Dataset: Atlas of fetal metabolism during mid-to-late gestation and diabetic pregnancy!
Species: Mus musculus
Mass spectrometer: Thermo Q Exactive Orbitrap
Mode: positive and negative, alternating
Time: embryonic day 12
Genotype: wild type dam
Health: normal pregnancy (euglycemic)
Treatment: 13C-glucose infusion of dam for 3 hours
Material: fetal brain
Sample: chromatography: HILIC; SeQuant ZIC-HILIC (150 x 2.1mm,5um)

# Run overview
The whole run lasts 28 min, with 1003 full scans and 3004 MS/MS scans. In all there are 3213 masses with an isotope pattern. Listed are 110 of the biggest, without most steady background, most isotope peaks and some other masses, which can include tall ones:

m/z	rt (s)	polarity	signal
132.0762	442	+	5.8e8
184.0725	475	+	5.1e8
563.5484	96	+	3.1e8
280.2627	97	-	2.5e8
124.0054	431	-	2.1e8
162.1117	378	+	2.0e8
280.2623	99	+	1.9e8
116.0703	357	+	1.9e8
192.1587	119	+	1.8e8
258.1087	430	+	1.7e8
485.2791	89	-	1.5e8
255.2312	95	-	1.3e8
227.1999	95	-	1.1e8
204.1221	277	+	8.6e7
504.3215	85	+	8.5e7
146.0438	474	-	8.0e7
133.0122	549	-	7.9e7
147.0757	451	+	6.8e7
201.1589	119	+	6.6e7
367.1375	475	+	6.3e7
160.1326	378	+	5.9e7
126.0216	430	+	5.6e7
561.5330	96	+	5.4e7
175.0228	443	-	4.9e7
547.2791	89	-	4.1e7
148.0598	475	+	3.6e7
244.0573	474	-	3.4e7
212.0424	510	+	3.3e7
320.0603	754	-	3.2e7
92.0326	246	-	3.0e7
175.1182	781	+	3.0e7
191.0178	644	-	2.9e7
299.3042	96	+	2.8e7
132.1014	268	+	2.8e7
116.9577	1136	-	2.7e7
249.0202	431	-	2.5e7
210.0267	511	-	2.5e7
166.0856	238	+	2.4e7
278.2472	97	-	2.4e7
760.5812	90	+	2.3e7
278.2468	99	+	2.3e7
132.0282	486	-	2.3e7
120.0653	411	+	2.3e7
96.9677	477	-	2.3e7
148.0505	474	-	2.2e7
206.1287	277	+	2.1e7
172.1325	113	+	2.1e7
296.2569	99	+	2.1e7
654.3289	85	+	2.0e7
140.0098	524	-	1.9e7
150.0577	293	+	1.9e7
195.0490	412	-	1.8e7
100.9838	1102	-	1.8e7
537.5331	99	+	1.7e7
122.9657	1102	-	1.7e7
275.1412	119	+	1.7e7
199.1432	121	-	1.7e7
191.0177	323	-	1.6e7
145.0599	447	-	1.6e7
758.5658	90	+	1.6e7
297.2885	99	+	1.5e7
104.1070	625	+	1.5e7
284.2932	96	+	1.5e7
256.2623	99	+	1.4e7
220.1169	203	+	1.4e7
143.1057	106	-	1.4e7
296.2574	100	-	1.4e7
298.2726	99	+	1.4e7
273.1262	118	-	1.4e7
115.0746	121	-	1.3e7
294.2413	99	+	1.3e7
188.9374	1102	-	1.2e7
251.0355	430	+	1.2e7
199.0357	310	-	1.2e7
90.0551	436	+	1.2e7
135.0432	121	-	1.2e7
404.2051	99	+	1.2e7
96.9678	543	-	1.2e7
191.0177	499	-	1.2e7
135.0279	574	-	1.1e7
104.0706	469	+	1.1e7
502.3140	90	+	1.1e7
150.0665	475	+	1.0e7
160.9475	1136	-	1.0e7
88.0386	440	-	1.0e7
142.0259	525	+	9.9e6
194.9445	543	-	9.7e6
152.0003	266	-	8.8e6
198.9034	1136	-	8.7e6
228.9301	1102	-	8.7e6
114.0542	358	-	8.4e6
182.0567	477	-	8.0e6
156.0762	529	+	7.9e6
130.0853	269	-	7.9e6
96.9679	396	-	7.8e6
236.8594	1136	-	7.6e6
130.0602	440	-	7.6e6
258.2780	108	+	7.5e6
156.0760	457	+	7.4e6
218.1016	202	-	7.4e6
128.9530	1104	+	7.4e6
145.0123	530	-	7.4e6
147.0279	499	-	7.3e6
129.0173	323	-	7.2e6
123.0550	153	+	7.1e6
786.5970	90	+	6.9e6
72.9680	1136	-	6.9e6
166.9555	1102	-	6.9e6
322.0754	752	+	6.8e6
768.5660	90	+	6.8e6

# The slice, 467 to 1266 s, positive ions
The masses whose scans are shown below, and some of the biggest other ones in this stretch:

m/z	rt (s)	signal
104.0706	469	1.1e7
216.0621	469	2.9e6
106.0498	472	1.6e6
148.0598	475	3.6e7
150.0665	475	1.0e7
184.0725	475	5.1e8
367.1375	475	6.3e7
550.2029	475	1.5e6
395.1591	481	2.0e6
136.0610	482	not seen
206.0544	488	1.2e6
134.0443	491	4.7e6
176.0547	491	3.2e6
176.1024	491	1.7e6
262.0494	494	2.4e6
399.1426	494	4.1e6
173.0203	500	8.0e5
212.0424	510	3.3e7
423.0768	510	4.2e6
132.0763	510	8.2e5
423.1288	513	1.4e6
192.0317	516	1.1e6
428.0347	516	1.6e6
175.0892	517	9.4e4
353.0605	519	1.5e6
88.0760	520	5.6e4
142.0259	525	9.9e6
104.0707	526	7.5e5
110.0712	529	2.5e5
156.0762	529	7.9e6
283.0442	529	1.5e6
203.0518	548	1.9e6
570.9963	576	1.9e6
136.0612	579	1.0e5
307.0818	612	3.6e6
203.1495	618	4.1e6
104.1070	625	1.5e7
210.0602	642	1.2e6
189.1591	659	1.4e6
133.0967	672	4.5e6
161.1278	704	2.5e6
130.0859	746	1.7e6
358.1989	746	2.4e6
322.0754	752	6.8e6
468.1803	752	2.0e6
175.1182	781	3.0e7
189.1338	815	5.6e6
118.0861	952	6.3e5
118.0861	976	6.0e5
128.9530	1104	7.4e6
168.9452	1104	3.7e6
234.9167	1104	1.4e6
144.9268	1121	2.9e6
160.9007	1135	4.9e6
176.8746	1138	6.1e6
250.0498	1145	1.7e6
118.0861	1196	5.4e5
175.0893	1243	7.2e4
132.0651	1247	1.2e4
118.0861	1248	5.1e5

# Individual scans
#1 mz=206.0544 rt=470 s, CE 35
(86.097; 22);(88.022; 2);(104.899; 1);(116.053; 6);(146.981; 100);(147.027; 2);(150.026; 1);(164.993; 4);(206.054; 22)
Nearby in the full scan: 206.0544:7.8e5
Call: Likely Phosphocholine, C[N+](C)(C)CCOP(=O)([O-])O (C5H14NO4P, [M+Na]+). Class: Organic phosphoric acids and derivatives.
Peak formulas, by exact mass:
- 206.054 C5H14NNaO4P+ precursor
- 146.981 C2H5NaO4P+
- 86.097 C5H12N+
Ranked candidates for C5H14NO4P [M+Na]+:
- Phosphocholine, C[N+](C)(C)CCOP(=O)([O-])O, p=0.89
- something else, p=0.11

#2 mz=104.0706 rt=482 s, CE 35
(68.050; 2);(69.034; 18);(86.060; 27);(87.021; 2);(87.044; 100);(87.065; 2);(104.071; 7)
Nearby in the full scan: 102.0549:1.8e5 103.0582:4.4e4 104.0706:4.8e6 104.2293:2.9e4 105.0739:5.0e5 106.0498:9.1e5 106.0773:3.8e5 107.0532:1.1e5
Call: Likely gamma-Aminobutyric acid, NCCCC(=O)O (C4H9NO2, [M+H]+).
Peak formulas, by exact mass:
- 104.071 C4H10NO2+ precursor
- 87.044 C4H7O2+
- 86.060 C4H8NO+
- 69.034 C4H5O+
Ranked candidates for C4H9NO2 [M+H]+:
- gamma-Aminobutyric acid, NCCCC(=O)O, p=0.75
- something else, p=0.25

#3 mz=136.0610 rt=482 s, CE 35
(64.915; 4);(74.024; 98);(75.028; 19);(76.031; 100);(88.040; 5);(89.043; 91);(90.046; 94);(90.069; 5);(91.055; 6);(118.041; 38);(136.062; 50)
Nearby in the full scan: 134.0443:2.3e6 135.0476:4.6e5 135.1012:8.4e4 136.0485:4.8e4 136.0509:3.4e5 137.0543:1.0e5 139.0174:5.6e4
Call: Fragments with one fitting formula: 74.024 C2H4NO2+.

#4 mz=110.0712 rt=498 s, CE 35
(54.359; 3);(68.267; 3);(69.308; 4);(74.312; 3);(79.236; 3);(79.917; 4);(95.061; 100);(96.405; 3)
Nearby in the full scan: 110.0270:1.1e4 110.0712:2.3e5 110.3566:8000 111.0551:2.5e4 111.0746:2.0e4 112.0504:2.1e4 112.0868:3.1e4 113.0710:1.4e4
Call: Composition C5H8N3+; not identified further. A better scan would help confirm this.

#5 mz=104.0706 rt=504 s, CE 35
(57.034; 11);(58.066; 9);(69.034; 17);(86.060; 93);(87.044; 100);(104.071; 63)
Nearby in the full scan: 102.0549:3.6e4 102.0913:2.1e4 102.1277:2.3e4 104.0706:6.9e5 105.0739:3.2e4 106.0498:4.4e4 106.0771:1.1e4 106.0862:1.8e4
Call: Likely gamma-Aminobutyric acid, NCCCC(=O)O (C4H9NO2, [M+H]+).
Peak formulas, by exact mass:
- 104.071 C4H10NO2+ precursor
- 87.044 C4H7O2+
- 86.060 C4H8NO+
- 69.034 C4H5O+
- 58.066 C3H8N+
- 57.034 C3H5O+
Ranked candidates for C4H9NO2 [M+H]+:
- gamma-Aminobutyric acid, NCCCC(=O)O, p=0.74
- something else, p=0.26

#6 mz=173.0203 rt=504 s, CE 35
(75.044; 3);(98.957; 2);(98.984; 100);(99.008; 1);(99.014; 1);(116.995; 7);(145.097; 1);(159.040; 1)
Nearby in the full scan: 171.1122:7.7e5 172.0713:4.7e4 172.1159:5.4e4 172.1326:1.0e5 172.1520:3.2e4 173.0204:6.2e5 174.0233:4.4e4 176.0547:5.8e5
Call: [M+H]+ of C3H9O6P; best candidate, uncertain: Glycerol 3-phosphate, O=P(O)(O)OCC(O)CO.
Peak formulas, by exact mass:
- 116.995 H6O5P+
- 98.984 H4O4P+
Ranked candidates for C3H9O6P [M+H]+:
- Glycerol 3-phosphate, O=P(O)(O)OCC(O)CO, p=0.52
- Glycerol 2-phosphate, O=P(O)(O)OC(CO)CO, p=0.13
- something else, p=0.35

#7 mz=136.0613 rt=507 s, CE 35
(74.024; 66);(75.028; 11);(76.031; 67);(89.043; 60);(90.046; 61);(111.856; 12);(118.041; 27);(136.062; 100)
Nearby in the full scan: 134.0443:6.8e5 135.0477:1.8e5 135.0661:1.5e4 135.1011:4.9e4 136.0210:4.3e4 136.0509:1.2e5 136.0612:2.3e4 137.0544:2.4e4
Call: Best ion formula, uncertain: C5H6N5+. May be an in-source fragment. The spectrum may be mixed.

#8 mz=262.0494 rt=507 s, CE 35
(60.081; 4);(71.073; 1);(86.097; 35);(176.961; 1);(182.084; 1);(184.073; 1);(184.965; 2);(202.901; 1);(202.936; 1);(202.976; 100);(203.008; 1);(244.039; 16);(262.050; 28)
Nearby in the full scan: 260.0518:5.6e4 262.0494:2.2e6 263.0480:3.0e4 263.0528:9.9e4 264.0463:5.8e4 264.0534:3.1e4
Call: Candidate ion formulas, none certain: C11H13NNaO3S+, score 0.28; C6H17NO6PS+, score 0.22; C8H12N3O5S+, score 0.09. Losses from the precursor: H2O to 244.039, C3H9N to 202.976. Fragments with one fitting formula: 86.097 C5H12N+.

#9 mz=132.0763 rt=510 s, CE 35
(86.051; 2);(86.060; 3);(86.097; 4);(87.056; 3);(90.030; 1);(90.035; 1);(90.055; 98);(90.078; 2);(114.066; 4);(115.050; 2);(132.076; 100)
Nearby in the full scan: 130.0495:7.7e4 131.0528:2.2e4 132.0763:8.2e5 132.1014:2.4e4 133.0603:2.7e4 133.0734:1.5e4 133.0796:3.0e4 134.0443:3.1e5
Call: [M+H]+ of C4H9N3O2; best candidate, uncertain: Creatine, CN(CC(=O)O)C(=N)N. Class: Carboxylic acids and derivatives.
Peak formulas, by exact mass:
- 132.076 C4H10N3O2+ precursor
- 114.066 C4H8N3O+
- 90.055 C3H8NO2+
Ranked candidates for C4H9N3O2 [M+H]+:
- Creatine, CN(CC(=O)O)C(=N)N, p=0.68
- something else, p=0.32

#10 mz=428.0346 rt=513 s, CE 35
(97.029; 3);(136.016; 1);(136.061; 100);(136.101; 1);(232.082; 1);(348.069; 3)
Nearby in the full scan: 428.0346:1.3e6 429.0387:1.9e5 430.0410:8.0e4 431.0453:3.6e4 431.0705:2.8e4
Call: [M+H]+ of C10H15N5O10P2; best candidate, uncertain: Adenosine 5'-diphosphate, Nc1ncnc2c1ncn2C1OC(COP(=O)(O)OP(=O)(O)O)C(O)C1O.
Ranked candidates for C10H15N5O10P2 [M+H]+:
- Adenosine 5'-diphosphate, Nc1ncnc2c1ncn2C1OC(COP(=O)(O)OP(=O)(O)O)C(O)C1O, p=0.69
- Adenosine 3',5'-diphosphate, Nc1ncnc2c1ncn2C1OC(COP(=O)(O)O)C(OP(=O)(O)O)C1O, p=0.05
- something else, p=0.26

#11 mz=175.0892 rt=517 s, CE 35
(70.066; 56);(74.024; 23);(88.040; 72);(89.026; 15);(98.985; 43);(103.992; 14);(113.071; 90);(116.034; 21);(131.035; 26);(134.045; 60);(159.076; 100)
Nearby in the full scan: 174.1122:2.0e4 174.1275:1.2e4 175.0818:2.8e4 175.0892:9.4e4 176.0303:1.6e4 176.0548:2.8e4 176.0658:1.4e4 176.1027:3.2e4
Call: Fragments with one fitting formula: 113.071 C5H9N2O+, 70.066 C4H8N+.

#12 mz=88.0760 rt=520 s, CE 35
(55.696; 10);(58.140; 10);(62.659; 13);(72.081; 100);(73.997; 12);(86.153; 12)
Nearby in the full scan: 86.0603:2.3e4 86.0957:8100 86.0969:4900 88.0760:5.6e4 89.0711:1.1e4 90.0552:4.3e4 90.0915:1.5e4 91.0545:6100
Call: Composition C4H10NO+; not identified further. A better scan would help confirm this.

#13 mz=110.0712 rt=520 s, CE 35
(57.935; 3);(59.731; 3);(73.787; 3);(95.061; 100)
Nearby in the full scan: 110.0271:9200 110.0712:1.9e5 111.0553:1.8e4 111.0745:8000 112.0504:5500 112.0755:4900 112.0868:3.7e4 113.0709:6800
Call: Best ion formula, uncertain: C5H8N3+. A better scan would help confirm this.

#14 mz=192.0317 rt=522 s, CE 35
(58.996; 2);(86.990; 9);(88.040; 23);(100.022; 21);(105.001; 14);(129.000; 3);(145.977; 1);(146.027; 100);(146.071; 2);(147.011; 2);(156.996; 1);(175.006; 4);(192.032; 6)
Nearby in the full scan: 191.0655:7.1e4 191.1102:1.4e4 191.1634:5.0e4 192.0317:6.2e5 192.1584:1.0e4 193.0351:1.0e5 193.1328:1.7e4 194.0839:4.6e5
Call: [M+H]+ of C6H9NO4S; best candidate, uncertain: 2-methyl-1,3-thiazolidine-2,4-dicarboxylic acid, CC1(C(=O)O)NC(C(=O)O)CS1.
Peak formulas, by exact mass:
- 192.032 C6H10NO4S+ precursor
- 175.006 C6H7O4S+
- 146.027 C5H8NO2S+
- 105.001 C3H5O2S+
- 100.022 C4H6NS+
- 88.040 C3H6NO2+
- 86.990 C3H3OS+
Ranked candidates for C6H9NO4S [M+H]+:
- 2-methyl-1,3-thiazolidine-2,4-dicarboxylic acid, CC1(C(=O)O)NC(C(=O)O)CS1, p=0.50
- 2-(carboxymethyl)-1,3-thiazolidine-4-carboxylic acid, O=C(O)CC1NC(C(=O)O)CS1, p=0.08
- 2-methyl-1,3-thiazolidine-2,5-dicarboxylic acid, CC1(C(=O)O)NCC(C(=O)O)S1, p=0.05
- thiomorpholine-3,5-dicarboxylic acid, O=C(O)C1CSCC(C(=O)O)N1, p=0.04
- something else, p=0.33

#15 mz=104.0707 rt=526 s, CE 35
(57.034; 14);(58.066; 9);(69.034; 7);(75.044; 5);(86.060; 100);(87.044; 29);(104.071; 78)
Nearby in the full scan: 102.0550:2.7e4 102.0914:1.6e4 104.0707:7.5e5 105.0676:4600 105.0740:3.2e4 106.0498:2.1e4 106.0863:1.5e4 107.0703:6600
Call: [M+H]+ of C4H9NO2; best candidate, uncertain: 3-aminoisobutanoic acid, CC(CN)C(=O)O.
Peak formulas, by exact mass:
- 104.071 C4H10NO2+ precursor
- 87.044 C4H7O2+
- 86.060 C4H8NO+
- 75.044 C3H7O2+
- 69.034 C4H5O+
- 58.066 C3H8N+
- 57.034 C3H5O+
Ranked candidates for C4H9NO2 [M+H]+:
- 3-aminoisobutanoic acid, CC(CN)C(=O)O, p=0.61
- something else, p=0.39

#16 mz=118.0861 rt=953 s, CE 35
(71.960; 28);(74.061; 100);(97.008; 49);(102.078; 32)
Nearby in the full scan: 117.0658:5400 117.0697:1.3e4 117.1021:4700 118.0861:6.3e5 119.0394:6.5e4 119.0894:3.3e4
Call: Composition C5H12NO2+; not identified further. Some main peaks are unassigned, so the spectrum may be mixed.

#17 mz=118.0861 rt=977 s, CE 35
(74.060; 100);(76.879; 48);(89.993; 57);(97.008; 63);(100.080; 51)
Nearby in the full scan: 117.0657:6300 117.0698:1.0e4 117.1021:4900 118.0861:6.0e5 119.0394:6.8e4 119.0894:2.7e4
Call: Composition C5H12NO2+; not identified further. Some main peaks are unassigned, so the spectrum may be mixed.

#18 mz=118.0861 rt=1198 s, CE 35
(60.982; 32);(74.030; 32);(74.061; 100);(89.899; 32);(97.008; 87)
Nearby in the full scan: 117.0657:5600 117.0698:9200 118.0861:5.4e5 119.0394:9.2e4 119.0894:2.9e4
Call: Composition C5H12NO2+; not identified further. Some main peaks are unassigned, so the spectrum may be mixed.

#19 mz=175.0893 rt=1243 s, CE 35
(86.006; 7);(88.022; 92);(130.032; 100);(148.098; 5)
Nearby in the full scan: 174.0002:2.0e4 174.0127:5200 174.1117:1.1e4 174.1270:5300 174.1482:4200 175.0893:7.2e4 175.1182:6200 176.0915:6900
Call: [M+H]+ of C7H14N2OS; best candidate, uncertain: N,N-dimethylmorpholine-4-carbothioamide, CN(C)C(=S)N1CCOCC1.
Peak formulas, by exact mass:
- 130.032 C5H8NOS+
- 88.022 C3H6NS+
- 86.006 C3H4NS+
Ranked candidates for C7H14N2OS [M+H]+:
- N,N-dimethylmorpholine-4-carbothioamide, CN(C)C(=S)N1CCOCC1, p=0.59
- something else, p=0.41

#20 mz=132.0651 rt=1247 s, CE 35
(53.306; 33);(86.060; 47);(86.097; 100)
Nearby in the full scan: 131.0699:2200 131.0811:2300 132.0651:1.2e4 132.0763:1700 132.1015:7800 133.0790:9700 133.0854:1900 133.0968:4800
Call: C5H10NO3+; most likely C5H9NO3 as [M+H]+. No structure assigned. Some main peaks are unassigned, so the spectrum may be mixed.

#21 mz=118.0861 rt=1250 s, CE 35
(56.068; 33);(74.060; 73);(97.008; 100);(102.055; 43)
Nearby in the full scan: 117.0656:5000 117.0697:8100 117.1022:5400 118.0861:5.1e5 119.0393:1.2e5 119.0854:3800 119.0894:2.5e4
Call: Composition C5H12NO2+; not identified further. Some main peaks are unassigned, so the spectrum may be mixed.

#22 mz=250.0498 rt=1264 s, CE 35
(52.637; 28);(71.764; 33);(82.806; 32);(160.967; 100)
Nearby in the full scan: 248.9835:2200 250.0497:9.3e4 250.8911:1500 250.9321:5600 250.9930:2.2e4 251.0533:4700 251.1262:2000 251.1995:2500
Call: Composition C7H17KNO4S+; not identified further. This ion alone may not settle the call.
Peak formulas, by exact mass:
- 160.967 C3H6KO3S+

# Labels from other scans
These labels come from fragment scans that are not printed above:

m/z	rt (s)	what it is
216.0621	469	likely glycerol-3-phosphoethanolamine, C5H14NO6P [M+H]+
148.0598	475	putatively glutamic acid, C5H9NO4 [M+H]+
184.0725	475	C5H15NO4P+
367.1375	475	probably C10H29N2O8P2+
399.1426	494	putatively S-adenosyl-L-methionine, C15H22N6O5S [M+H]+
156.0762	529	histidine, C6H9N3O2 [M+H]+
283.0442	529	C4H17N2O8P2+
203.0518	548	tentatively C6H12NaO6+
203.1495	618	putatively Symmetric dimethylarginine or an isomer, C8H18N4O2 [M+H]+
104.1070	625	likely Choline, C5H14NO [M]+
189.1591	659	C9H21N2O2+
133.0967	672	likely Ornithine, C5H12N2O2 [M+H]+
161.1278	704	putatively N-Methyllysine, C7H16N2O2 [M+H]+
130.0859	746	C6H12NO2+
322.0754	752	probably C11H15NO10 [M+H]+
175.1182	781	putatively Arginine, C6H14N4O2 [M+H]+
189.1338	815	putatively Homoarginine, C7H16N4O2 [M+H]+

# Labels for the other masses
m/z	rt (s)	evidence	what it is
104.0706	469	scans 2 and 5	likely gamma-Aminobutyric acid, C4H9NO2 [M+H]+
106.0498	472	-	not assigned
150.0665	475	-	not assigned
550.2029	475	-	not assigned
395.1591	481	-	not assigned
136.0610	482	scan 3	not assigned
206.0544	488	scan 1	likely Phosphocholine, C5H14NO4P [M+Na]+
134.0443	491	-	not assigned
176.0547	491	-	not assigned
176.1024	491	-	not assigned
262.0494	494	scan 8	not assigned
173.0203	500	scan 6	tentatively Glycerol 3-phosphate, C3H9O6P [M+H]+
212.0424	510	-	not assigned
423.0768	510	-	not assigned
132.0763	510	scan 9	tentatively Creatine, C4H9N3O2 [M+H]+
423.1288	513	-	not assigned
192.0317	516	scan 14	tentatively 2-methyl-1,3-thiazolidine-2,4-dicarboxylic acid, C6H9NO4S [M+H]+
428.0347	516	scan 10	tentatively Adenosine 5'-diphosphate, C10H15N5O10P2 [M+H]+
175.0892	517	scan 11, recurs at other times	not assigned (perhaps background, or a peak's tail)
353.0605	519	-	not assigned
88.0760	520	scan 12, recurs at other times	probably C4H10NO+ (perhaps background, or a peak's tail)
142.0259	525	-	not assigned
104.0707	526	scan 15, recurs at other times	tentatively 3-aminoisobutanoic acid, C4H9NO2 [M+H]+ (perhaps background, or a peak's tail)
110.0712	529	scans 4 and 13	probably C5H8N3+
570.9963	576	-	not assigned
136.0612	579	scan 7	tentatively C5H6N5+ (the spectrum may be mixed)
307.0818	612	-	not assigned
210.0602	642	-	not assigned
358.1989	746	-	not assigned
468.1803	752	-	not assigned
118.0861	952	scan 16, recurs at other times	probably C5H12NO2+ (the spectrum may be mixed) (perhaps background, or a peak's tail)
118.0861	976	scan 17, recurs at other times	probably C5H12NO2+ (the spectrum may be mixed) (perhaps background, or a peak's tail)
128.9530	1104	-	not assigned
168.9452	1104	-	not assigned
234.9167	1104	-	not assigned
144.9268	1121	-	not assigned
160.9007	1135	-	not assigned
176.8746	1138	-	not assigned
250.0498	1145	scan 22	probably C7H17KNO4S+
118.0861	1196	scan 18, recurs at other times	probably C5H12NO2+ (the spectrum may be mixed) (perhaps background, or a peak's tail)
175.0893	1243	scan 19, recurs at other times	tentatively N,N-dimethylmorpholine-4-carbothioamide, C7H14N2OS [M+H]+ (perhaps background, or a peak's tail)
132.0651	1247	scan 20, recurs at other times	probably C5H9NO3 [M+H]+ (the spectrum may be mixed) (perhaps background, or a peak's tail)
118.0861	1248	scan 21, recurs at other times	probably C5H12NO2+ (the spectrum may be mixed) (perhaps background, or a peak's tail)